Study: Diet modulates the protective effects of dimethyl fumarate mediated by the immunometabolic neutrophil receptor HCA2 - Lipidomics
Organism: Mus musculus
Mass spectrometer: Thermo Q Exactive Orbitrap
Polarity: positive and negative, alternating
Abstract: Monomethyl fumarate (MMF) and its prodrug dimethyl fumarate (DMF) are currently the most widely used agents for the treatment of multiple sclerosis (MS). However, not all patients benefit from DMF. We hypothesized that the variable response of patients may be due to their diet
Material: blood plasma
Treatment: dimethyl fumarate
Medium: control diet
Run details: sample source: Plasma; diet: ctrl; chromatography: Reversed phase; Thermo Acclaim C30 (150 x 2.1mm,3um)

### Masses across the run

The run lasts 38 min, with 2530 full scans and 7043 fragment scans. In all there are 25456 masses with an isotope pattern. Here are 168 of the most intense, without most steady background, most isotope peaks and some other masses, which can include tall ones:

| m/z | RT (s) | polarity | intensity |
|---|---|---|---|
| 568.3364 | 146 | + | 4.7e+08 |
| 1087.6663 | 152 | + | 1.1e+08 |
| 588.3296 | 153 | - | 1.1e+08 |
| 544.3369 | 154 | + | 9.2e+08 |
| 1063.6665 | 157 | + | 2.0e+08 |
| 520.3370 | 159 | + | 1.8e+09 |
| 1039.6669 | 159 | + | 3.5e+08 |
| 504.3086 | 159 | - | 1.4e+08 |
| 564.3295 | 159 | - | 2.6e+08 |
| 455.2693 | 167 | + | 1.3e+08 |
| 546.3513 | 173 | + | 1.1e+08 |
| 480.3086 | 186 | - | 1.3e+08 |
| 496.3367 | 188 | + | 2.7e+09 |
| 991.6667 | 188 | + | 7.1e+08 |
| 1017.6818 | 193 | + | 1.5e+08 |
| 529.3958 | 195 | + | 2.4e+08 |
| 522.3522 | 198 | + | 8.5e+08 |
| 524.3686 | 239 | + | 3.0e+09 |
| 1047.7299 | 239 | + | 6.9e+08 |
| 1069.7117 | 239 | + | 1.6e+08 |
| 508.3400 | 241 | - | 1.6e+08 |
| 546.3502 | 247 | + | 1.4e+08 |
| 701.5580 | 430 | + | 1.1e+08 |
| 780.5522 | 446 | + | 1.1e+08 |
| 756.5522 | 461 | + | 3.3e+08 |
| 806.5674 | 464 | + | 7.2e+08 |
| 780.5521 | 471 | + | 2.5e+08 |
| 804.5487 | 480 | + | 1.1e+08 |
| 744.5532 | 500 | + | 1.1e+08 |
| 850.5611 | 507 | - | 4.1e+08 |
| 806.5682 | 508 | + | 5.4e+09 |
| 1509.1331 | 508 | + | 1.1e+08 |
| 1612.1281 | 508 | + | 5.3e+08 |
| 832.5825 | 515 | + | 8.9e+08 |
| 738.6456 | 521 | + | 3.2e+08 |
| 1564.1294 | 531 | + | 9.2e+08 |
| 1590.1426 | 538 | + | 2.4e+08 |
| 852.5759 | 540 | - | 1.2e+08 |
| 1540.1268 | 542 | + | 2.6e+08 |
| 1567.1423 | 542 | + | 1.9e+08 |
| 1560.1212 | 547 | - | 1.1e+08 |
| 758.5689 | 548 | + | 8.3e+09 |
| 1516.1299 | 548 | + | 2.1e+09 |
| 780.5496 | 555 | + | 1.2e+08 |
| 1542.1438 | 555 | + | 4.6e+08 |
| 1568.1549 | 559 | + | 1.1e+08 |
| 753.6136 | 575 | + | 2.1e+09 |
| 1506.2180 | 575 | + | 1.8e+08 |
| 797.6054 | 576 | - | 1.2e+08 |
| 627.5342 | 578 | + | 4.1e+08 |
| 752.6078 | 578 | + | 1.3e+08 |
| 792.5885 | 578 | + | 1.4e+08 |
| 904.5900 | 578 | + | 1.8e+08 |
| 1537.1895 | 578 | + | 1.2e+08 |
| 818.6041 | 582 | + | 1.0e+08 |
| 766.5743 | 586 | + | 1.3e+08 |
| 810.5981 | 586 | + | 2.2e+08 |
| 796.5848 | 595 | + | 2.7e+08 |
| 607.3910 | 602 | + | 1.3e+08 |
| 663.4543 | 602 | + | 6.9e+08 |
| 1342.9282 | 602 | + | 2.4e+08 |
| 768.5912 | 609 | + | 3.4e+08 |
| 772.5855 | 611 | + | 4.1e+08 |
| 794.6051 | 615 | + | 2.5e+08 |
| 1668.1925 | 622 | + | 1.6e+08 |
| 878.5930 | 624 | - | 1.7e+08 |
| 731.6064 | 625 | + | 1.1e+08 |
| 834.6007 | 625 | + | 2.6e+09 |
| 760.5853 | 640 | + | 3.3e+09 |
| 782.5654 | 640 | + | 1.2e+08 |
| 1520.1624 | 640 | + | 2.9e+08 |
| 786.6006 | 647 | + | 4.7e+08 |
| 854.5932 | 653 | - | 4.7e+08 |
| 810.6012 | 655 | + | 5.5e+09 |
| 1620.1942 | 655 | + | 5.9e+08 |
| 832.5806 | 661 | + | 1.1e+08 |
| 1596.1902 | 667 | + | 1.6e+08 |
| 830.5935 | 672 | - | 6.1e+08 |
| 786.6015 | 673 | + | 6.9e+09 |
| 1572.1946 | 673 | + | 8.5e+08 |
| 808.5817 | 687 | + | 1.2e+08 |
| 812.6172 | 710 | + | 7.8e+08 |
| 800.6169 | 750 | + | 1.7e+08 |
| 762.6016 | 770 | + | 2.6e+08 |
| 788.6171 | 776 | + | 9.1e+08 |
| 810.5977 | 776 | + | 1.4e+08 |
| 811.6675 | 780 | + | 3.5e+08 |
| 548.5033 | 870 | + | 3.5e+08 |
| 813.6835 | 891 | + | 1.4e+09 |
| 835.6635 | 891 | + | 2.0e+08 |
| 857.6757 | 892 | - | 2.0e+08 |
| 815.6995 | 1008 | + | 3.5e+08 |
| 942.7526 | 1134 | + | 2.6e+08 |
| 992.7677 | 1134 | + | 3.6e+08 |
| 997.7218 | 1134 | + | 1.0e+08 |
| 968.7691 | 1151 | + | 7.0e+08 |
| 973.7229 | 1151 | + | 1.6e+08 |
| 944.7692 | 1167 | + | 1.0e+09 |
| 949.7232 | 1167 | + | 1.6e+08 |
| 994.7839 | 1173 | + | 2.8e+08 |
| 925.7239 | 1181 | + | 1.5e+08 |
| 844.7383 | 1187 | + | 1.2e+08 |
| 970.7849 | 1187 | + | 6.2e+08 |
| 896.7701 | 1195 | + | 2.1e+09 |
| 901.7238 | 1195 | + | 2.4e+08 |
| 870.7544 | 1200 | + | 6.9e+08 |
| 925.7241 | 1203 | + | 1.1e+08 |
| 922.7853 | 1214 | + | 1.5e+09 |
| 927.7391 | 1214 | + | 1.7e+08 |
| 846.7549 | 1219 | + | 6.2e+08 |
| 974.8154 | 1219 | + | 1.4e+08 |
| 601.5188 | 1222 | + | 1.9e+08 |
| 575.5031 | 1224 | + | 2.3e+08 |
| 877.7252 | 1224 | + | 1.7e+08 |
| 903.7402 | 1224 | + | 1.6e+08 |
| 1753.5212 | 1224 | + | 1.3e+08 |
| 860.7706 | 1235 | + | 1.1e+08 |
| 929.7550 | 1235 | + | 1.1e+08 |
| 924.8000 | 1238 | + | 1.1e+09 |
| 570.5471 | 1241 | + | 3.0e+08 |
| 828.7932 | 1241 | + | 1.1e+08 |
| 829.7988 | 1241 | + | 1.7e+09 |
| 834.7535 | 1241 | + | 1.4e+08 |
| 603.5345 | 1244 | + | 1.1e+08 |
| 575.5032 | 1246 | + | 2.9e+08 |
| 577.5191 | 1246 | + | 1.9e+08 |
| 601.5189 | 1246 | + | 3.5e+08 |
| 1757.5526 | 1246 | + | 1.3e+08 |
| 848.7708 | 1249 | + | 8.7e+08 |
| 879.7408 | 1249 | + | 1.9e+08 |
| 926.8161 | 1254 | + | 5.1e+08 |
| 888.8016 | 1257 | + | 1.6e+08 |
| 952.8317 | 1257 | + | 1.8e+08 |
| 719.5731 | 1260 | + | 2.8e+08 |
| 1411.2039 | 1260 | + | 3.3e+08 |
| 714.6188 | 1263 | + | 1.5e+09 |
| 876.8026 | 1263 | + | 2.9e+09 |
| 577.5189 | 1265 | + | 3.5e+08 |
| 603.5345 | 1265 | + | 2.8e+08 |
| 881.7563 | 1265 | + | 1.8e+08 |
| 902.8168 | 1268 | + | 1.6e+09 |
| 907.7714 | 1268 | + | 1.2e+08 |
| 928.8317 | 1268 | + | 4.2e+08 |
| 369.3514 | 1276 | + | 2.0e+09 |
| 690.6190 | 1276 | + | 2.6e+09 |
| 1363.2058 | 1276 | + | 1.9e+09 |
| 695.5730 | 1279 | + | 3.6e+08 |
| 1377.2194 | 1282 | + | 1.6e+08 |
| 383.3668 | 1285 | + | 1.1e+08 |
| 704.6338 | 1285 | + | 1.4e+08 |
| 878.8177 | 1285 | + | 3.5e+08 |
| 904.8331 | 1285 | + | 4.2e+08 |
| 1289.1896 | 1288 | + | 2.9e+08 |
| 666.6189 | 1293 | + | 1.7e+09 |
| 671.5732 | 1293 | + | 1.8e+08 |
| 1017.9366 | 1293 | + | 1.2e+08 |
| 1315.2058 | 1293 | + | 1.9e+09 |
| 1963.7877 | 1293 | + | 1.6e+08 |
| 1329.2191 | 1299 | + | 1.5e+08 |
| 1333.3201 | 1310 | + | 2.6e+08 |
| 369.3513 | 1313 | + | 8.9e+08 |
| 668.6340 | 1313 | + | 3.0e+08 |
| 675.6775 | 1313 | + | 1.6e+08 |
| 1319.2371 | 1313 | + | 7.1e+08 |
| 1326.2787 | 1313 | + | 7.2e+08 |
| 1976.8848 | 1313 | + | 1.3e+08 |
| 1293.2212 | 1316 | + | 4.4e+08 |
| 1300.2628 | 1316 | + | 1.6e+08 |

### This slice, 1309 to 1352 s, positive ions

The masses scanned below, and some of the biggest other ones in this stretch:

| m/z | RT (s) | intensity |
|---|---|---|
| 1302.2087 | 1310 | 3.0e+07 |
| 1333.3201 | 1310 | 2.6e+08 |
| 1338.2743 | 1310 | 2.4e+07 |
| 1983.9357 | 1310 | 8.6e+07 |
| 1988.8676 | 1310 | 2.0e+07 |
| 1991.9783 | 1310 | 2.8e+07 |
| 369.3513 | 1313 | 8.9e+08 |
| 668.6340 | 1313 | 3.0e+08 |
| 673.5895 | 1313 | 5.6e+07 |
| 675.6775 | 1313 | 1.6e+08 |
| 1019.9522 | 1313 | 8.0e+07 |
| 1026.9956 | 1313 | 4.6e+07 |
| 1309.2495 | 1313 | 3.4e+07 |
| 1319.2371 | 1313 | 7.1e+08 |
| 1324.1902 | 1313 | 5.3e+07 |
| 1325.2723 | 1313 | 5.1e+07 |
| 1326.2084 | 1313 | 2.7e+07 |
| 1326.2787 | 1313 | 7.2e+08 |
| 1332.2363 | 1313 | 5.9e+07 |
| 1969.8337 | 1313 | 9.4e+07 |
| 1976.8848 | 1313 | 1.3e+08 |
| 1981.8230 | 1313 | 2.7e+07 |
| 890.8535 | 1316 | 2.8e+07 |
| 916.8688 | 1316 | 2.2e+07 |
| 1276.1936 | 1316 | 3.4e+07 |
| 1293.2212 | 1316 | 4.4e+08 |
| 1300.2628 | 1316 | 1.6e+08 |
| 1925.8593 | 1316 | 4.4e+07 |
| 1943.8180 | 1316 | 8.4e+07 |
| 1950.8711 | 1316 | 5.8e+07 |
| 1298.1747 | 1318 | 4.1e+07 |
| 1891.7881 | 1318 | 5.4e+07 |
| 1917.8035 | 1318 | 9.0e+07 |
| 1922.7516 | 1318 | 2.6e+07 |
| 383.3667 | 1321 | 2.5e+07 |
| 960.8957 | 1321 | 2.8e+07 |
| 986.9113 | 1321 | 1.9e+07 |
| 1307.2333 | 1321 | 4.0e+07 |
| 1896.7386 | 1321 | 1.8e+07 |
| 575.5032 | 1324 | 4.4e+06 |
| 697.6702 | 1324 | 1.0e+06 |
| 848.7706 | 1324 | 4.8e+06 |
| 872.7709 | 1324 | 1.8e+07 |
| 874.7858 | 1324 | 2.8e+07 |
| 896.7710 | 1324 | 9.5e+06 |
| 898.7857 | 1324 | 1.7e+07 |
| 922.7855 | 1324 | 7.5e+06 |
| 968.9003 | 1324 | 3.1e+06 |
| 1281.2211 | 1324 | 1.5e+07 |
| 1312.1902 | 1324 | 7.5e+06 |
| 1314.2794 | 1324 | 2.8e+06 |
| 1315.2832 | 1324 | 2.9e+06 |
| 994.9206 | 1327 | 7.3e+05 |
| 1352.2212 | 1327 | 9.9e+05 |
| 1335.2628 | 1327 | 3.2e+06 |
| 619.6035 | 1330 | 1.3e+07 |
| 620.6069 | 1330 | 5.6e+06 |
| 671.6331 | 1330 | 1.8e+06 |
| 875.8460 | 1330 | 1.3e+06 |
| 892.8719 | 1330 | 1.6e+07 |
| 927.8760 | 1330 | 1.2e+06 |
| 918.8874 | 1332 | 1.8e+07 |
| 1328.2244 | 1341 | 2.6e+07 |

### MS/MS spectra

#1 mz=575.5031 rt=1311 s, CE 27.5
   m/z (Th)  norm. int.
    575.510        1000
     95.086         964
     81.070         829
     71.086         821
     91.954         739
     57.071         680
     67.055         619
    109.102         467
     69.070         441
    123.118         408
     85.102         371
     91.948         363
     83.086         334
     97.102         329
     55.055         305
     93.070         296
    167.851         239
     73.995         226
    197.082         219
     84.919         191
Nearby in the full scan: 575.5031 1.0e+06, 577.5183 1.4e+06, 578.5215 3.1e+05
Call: Likely formula C37H68O5 ([M+H-H2O]+, ion C37H67O4+). Class: Glycerolipids.
Peak formulas, by exact mass:
- m/z 575.510 precursor
- m/z 197.082 C10H13O4+
- m/z 123.118 C9H15+
- m/z 109.102 C8H13+
- m/z 97.102 C7H13+
- m/z 95.086 C7H11+
- m/z 93.070 C7H9+
- m/z 85.102 C6H13+
- m/z 83.086 C6H11+
- m/z 81.070 C6H9+
- m/z 71.086 C5H11+
- m/z 69.070 C5H9+
- m/z 67.055 C5H7+
- m/z 57.071 C4H9+
- m/z 55.055 C4H7+

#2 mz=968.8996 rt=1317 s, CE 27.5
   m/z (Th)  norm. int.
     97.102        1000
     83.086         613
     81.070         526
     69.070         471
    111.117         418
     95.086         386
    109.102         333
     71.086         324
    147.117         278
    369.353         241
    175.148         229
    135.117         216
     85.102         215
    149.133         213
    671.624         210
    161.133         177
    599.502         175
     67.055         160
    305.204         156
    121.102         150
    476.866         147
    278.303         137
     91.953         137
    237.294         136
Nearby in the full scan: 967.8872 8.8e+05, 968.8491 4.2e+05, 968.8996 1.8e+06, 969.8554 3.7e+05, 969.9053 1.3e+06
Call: Tentative composition C63H118NO5+. This ion alone may not settle the call.
Peak formulas, by exact mass:
- m/z 671.624 C44H81NO3+•
- m/z 599.502 C39H67O4+
- m/z 369.353 C27H45+
- m/z 175.148 C13H19+
- m/z 161.133 C12H17+
- m/z 149.133 C11H17+
- m/z 147.117 C11H15+
- m/z 135.117 C10H15+
- m/z 121.102 C9H13+
- m/z 111.117 C8H15+
- m/z 109.102 C8H13+
- m/z 97.102 C7H13+
- m/z 95.086 C7H11+
- m/z 85.102 C6H13+
- m/z 83.086 C6H11+
- m/z 81.070 C6H9+
- m/z 71.086 C5H11+
- m/z 69.070 C5H9+
- m/z 67.055 C5H7+

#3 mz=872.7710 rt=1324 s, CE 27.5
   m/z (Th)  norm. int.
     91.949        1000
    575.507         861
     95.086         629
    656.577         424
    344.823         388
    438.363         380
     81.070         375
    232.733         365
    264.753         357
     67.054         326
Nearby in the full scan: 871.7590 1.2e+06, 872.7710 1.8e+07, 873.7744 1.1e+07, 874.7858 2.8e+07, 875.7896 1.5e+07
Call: Tentative composition C55H102NO6+. Class: Glycerolipids.
Peak formulas, by exact mass:
- m/z 656.577 C43H76O4+•
- m/z 575.507 C37H67O4+
- m/z 95.086 C7H11+
- m/z 81.070 C6H9+
- m/z 67.054 C5H7+

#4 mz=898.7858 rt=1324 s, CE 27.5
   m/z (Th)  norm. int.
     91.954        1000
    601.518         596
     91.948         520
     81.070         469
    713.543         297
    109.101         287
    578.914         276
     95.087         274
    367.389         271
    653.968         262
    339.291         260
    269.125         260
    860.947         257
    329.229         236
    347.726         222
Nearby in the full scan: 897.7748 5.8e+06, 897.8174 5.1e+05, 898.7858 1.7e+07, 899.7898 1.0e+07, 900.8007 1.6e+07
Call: Tentative composition C57H104NO6+. Much of the strong signal is not assigned to this ion.

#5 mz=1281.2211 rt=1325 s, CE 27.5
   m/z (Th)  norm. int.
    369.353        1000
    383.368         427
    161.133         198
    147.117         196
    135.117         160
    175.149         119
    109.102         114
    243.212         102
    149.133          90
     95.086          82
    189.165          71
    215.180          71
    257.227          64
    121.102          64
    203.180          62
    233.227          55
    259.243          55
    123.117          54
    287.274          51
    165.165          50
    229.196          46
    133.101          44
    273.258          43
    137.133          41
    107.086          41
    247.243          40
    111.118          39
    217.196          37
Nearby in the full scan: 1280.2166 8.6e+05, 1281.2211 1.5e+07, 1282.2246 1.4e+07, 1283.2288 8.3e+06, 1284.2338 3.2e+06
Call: Fragments with one fitting formula: 161.133 C12H17+, 149.133 C11H17+, 147.117 C11H15+, 135.117 C10H15+, 123.117 C9H15+, 121.102 C9H13+, 109.102 C8H13+, 95.086 C7H11+. No confident formula. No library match.

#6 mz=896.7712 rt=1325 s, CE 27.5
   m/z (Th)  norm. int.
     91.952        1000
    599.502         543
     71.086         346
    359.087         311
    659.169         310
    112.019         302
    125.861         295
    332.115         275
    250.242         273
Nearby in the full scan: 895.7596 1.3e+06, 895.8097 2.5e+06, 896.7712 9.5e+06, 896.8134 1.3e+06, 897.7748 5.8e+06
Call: The ion is C57H102NO6+.

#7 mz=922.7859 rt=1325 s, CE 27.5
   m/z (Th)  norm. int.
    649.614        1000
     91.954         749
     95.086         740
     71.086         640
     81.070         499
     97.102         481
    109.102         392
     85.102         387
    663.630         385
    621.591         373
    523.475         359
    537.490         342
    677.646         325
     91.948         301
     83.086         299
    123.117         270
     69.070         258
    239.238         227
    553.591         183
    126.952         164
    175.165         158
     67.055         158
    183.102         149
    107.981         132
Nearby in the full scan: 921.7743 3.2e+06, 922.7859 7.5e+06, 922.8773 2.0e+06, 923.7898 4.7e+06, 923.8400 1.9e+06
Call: Tentative composition C59H104NO6+.
Peak formulas, by exact mass:
- m/z 677.646 C44H85O4+
- m/z 663.630 C43H83O4+
- m/z 649.614 C42H81O4+
- m/z 553.591 C37H77O2+
- m/z 537.490 C34H65O4+
- m/z 523.475 C33H63O4+
- m/z 239.238 C16H31O+
- m/z 183.102 C10H15O3+
- m/z 123.117 C9H15+
- m/z 109.102 C8H13+
- m/z 97.102 C7H13+
- m/z 95.086 C7H11+
- m/z 85.102 C6H13+
- m/z 83.086 C6H11+
- m/z 81.070 C6H9+
- m/z 71.086 C5H11+
- m/z 69.070 C5H9+
- m/z 67.055 C5H7+

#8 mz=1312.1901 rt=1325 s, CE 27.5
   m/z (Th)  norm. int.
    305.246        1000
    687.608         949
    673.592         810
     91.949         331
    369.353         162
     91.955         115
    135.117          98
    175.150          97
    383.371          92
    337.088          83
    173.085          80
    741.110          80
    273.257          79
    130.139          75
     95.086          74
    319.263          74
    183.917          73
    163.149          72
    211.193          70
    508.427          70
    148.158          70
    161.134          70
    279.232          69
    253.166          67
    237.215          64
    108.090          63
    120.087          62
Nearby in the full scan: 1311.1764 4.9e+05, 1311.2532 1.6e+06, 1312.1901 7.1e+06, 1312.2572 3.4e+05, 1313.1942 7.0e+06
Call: Fragments with one fitting formula: 163.149 C12H19+, 161.134 C12H17+, 135.117 C10H15+, 95.086 C7H11+. No confident formula. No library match.

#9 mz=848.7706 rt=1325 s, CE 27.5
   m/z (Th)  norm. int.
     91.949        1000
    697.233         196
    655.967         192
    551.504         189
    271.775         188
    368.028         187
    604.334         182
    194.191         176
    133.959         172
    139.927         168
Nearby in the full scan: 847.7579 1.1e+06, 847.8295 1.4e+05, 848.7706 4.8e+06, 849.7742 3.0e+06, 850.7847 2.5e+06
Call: Tentative composition C53H102NO6+. Much of the strong signal is not assigned to this ion.

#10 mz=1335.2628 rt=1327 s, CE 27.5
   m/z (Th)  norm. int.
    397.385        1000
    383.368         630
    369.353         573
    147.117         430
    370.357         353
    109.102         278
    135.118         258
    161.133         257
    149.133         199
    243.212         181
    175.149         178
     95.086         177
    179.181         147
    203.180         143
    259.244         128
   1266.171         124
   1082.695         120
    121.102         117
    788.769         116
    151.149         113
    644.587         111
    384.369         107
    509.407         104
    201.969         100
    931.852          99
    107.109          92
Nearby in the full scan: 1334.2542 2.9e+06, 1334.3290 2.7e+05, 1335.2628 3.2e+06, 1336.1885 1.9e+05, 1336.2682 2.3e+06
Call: Fragments with one fitting formula: 161.133 C12H17+, 151.149 C11H19+, 149.133 C11H17+, 147.117 C11H15+, 135.118 C10H15+, 121.102 C9H13+, 109.102 C8H13+, 95.086 C7H11+. No confident formula. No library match.

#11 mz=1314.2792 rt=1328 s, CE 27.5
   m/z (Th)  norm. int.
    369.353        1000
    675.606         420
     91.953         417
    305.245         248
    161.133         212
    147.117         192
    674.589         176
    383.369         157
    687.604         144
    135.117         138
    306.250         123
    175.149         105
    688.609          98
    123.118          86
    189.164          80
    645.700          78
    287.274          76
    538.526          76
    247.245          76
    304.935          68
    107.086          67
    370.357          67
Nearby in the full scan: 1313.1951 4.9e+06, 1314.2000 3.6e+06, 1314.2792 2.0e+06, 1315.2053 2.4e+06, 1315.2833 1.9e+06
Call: Fragments with one fitting formula: 161.133 C12H17+, 147.117 C11H15+, 135.117 C10H15+, 123.118 C9H15+, 107.086 C8H11+. No confident formula. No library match. The spectrum may be mixed.

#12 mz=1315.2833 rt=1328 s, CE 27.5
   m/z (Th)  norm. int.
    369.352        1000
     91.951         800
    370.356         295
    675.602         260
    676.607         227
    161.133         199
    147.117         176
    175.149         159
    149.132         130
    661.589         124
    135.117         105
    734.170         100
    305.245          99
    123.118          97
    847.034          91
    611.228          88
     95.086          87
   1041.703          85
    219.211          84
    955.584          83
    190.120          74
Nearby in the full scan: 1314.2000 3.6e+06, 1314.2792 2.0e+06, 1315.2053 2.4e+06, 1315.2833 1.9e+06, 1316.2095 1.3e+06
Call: Fragments with one fitting formula: 161.133 C12H17+, 147.117 C11H15+, 135.117 C10H15+, 123.118 C9H15+, 95.086 C7H11+. No confident formula. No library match. The spectrum may be mixed.

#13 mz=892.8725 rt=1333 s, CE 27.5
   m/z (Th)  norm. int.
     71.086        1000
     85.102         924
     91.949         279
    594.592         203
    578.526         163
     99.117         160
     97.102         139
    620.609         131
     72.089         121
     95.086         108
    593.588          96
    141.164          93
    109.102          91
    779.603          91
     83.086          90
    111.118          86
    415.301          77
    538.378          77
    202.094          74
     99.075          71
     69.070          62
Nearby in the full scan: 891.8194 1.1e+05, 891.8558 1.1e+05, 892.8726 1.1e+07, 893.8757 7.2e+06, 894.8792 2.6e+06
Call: Fragments with one fitting formula: 141.164 C10H21+, 111.118 C8H15+, 109.102 C8H13+, 99.117 C7H15+, 97.102 C7H13+, 95.086 C7H11+, 85.102 C6H13+, 83.086 C6H11+, 71.086 C5H11+, 69.070 C5H9+. No confident formula. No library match.

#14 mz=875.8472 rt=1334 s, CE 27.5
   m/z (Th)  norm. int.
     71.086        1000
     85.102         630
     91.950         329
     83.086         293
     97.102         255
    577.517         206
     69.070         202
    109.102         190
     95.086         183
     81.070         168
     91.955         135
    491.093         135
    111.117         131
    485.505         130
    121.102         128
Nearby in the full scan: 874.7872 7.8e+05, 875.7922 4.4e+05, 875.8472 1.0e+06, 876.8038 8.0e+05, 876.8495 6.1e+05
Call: Tentative composition C57H111O5+.
Peak formulas, by exact mass:
- m/z 577.517 C37H69O4+
- m/z 121.102 C9H13+
- m/z 111.117 C8H15+
- m/z 109.102 C8H13+
- m/z 97.102 C7H13+
- m/z 95.086 C7H11+
- m/z 85.102 C6H13+
- m/z 83.086 C6H11+
- m/z 81.070 C6H9+
- m/z 71.086 C5H11+
- m/z 69.070 C5H9+

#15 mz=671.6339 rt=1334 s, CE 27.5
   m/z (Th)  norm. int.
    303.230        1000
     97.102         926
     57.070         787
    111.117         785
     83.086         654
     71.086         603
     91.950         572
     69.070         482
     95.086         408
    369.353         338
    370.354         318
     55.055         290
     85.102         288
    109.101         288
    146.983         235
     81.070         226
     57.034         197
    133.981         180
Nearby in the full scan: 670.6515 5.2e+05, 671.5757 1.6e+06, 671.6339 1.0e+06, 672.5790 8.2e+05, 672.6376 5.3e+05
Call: Tentative composition C45H83O3+. This ion alone may not settle the call. The spectrum may be mixed.
Peak formulas, by exact mass:
- m/z 369.353 C27H45+
- m/z 111.117 C8H15+
- m/z 109.101 C8H13+
- m/z 97.102 C7H13+
- m/z 95.086 C7H11+
- m/z 85.102 C6H13+
- m/z 83.086 C6H11+
- m/z 81.070 C6H9+
- m/z 71.086 C5H11+
- m/z 69.070 C5H9+
- m/z 57.070 C4H9+
- m/z 57.034 C3H5O+
- m/z 55.055 C4H7+

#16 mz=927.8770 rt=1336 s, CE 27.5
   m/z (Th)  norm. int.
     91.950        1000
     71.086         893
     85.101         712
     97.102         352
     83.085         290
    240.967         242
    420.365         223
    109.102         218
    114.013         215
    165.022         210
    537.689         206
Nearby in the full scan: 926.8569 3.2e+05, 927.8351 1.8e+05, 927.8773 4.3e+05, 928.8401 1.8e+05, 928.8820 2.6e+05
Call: Fragments with one fitting formula: 109.102 C8H13+, 97.102 C7H13+, 85.101 C6H13+, 83.085 C6H11+, 71.086 C5H11+. No confident formula. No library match.

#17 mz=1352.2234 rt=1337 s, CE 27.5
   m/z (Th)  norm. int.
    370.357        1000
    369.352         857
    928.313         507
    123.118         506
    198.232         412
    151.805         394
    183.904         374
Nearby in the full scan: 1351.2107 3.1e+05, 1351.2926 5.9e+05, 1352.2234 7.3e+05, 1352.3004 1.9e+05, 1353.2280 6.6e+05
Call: Tentatively SE 28:1/18:1, CCCCCCC=CCCCCCCCCCC(=O)OC1CCC2(C)C(=CCC3C2CCC2(C)C(C(C)CCC(C)C(C)C)CCC32)C1 or a related isomer (C46H80O2, [2M+Na]+). This ion alone may not settle the call.
Peak formulas, by exact mass:
- m/z 123.118 C9H15+

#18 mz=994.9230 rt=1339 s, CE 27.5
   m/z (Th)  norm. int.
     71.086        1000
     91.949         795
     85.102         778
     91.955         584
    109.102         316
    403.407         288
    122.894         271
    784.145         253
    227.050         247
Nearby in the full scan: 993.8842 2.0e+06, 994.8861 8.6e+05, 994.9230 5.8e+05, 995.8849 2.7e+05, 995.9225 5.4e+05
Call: Fragments with one fitting formula: 109.102 C8H13+, 85.102 C6H13+, 71.086 C5H11+. No confident formula. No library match. The spectrum may be mixed.

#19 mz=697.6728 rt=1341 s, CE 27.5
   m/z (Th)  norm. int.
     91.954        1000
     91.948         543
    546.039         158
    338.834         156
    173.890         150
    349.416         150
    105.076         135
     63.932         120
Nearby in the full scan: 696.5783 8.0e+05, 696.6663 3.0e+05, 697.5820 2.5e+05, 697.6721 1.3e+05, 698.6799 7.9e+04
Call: Tentative composition C47H86NO2+. The selected precursor is its M+1 isotope peak. The spectrum may be mixed.

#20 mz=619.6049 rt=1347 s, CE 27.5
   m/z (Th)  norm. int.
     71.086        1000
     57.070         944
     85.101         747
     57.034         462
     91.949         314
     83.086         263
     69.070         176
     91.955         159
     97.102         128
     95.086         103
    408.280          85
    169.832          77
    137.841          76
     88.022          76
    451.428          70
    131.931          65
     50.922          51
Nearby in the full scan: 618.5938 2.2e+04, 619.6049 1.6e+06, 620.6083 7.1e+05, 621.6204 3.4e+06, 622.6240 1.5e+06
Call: Candidate ion formulas, none certain: C41H79O3+, score 0.63. If right, neutral C41H78O3, [M+H]+. Under C41H79O3+: peaks explained: 97.102 C7H13+, 95.086 C7H11+, 85.101 C6H13+, 83.086 C6H11+, 71.086 C5H11+, 69.070 C5H9+, 57.070 C4H9+, 57.034 C3H5O+. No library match.

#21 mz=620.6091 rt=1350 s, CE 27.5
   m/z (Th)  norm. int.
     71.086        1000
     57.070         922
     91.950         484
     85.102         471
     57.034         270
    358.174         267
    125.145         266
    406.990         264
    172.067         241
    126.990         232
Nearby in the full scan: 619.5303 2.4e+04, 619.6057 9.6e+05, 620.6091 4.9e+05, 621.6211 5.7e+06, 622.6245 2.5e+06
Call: Fragments with one fitting formula: 85.102 C6H13+, 71.086 C5H11+, 57.070 C4H9+, 57.034 C3H5O+. No confident formula. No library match.

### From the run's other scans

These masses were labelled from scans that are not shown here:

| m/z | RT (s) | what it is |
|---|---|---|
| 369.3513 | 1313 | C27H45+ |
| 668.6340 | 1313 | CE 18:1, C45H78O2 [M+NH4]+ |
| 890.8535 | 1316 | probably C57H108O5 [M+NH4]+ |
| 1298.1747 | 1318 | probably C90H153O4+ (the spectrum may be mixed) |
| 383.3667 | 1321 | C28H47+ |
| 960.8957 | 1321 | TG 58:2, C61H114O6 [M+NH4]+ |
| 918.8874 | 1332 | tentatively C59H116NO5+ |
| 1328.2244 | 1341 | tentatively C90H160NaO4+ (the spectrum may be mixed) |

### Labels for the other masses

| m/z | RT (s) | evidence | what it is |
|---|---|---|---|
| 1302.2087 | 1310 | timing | probably [2M+H]+ of the molecule that gives 668.6340 (CE 18:1) |
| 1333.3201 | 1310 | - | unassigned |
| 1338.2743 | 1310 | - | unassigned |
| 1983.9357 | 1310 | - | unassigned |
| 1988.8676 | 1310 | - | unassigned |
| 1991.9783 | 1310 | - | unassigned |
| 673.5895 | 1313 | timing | probably [M+Na]+ of the molecule that gives 668.6340 (CE 18:1) |
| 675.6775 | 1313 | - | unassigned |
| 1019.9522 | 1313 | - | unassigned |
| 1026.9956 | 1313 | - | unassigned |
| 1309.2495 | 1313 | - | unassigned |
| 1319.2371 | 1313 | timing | probably [2M+NH4]+ of the molecule that gives 668.6340 (CE 18:1) |
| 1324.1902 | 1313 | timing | probably [2M+Na]+ of the molecule that gives 668.6340 (CE 18:1) |
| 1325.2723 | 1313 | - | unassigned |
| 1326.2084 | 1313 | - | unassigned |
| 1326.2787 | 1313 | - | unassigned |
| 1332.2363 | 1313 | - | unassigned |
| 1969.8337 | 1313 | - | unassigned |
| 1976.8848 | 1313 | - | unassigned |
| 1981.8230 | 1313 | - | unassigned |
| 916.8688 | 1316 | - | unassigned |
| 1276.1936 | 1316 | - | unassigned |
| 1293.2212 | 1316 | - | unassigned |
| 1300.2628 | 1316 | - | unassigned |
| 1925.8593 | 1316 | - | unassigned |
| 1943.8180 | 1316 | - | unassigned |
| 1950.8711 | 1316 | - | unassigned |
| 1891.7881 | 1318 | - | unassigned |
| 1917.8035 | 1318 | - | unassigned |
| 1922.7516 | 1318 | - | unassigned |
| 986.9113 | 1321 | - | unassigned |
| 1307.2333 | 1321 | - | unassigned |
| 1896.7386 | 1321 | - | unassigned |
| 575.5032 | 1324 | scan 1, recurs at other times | probably C37H68O5 [M+H-H2O]+ (perhaps background, or a peak's tail) |
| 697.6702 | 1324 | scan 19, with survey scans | probably an isotope peak of 696.6654 |
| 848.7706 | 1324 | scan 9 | tentatively C53H102NO6+ (the spectrum may be mixed) |
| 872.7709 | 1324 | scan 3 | tentatively C55H102NO6+ |
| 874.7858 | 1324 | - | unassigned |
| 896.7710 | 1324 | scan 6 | probably C57H102NO6+ |
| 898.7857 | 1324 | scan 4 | tentatively C57H104NO6+ (the spectrum may be mixed) |
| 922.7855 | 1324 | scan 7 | tentatively C59H104NO6+ |
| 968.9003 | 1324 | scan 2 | tentatively C63H118NO5+ |
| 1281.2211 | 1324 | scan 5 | unassigned |
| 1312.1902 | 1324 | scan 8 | unassigned |
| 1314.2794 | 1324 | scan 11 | unassigned |
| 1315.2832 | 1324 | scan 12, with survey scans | probably an isotope peak of 1314.2794 |
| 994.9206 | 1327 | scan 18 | unassigned |
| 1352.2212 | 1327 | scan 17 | tentatively SE 28:1/18:1 or an isomer, C46H80O2 [2M+Na]+ |
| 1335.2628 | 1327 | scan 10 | unassigned |
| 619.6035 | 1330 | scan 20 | unassigned |
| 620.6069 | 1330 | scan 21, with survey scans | probably an isotope peak of 619.6035 |
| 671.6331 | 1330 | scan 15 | tentatively C45H83O3+ (the spectrum may be mixed) |
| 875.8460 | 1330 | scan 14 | tentatively C57H111O5+ |
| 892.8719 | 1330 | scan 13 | unassigned |
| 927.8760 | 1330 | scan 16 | unassigned |

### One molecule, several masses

- At 1313 s, 5 masses probably come from one molecule, CE 18:1 (C45H78O2): 668.6340 [M+NH4]+, 673.5895 [M+Na]+, 1302.2087 [2M+H]+, 1324.1902 [2M+Na]+ and 1319.2371 [2M+NH4]+.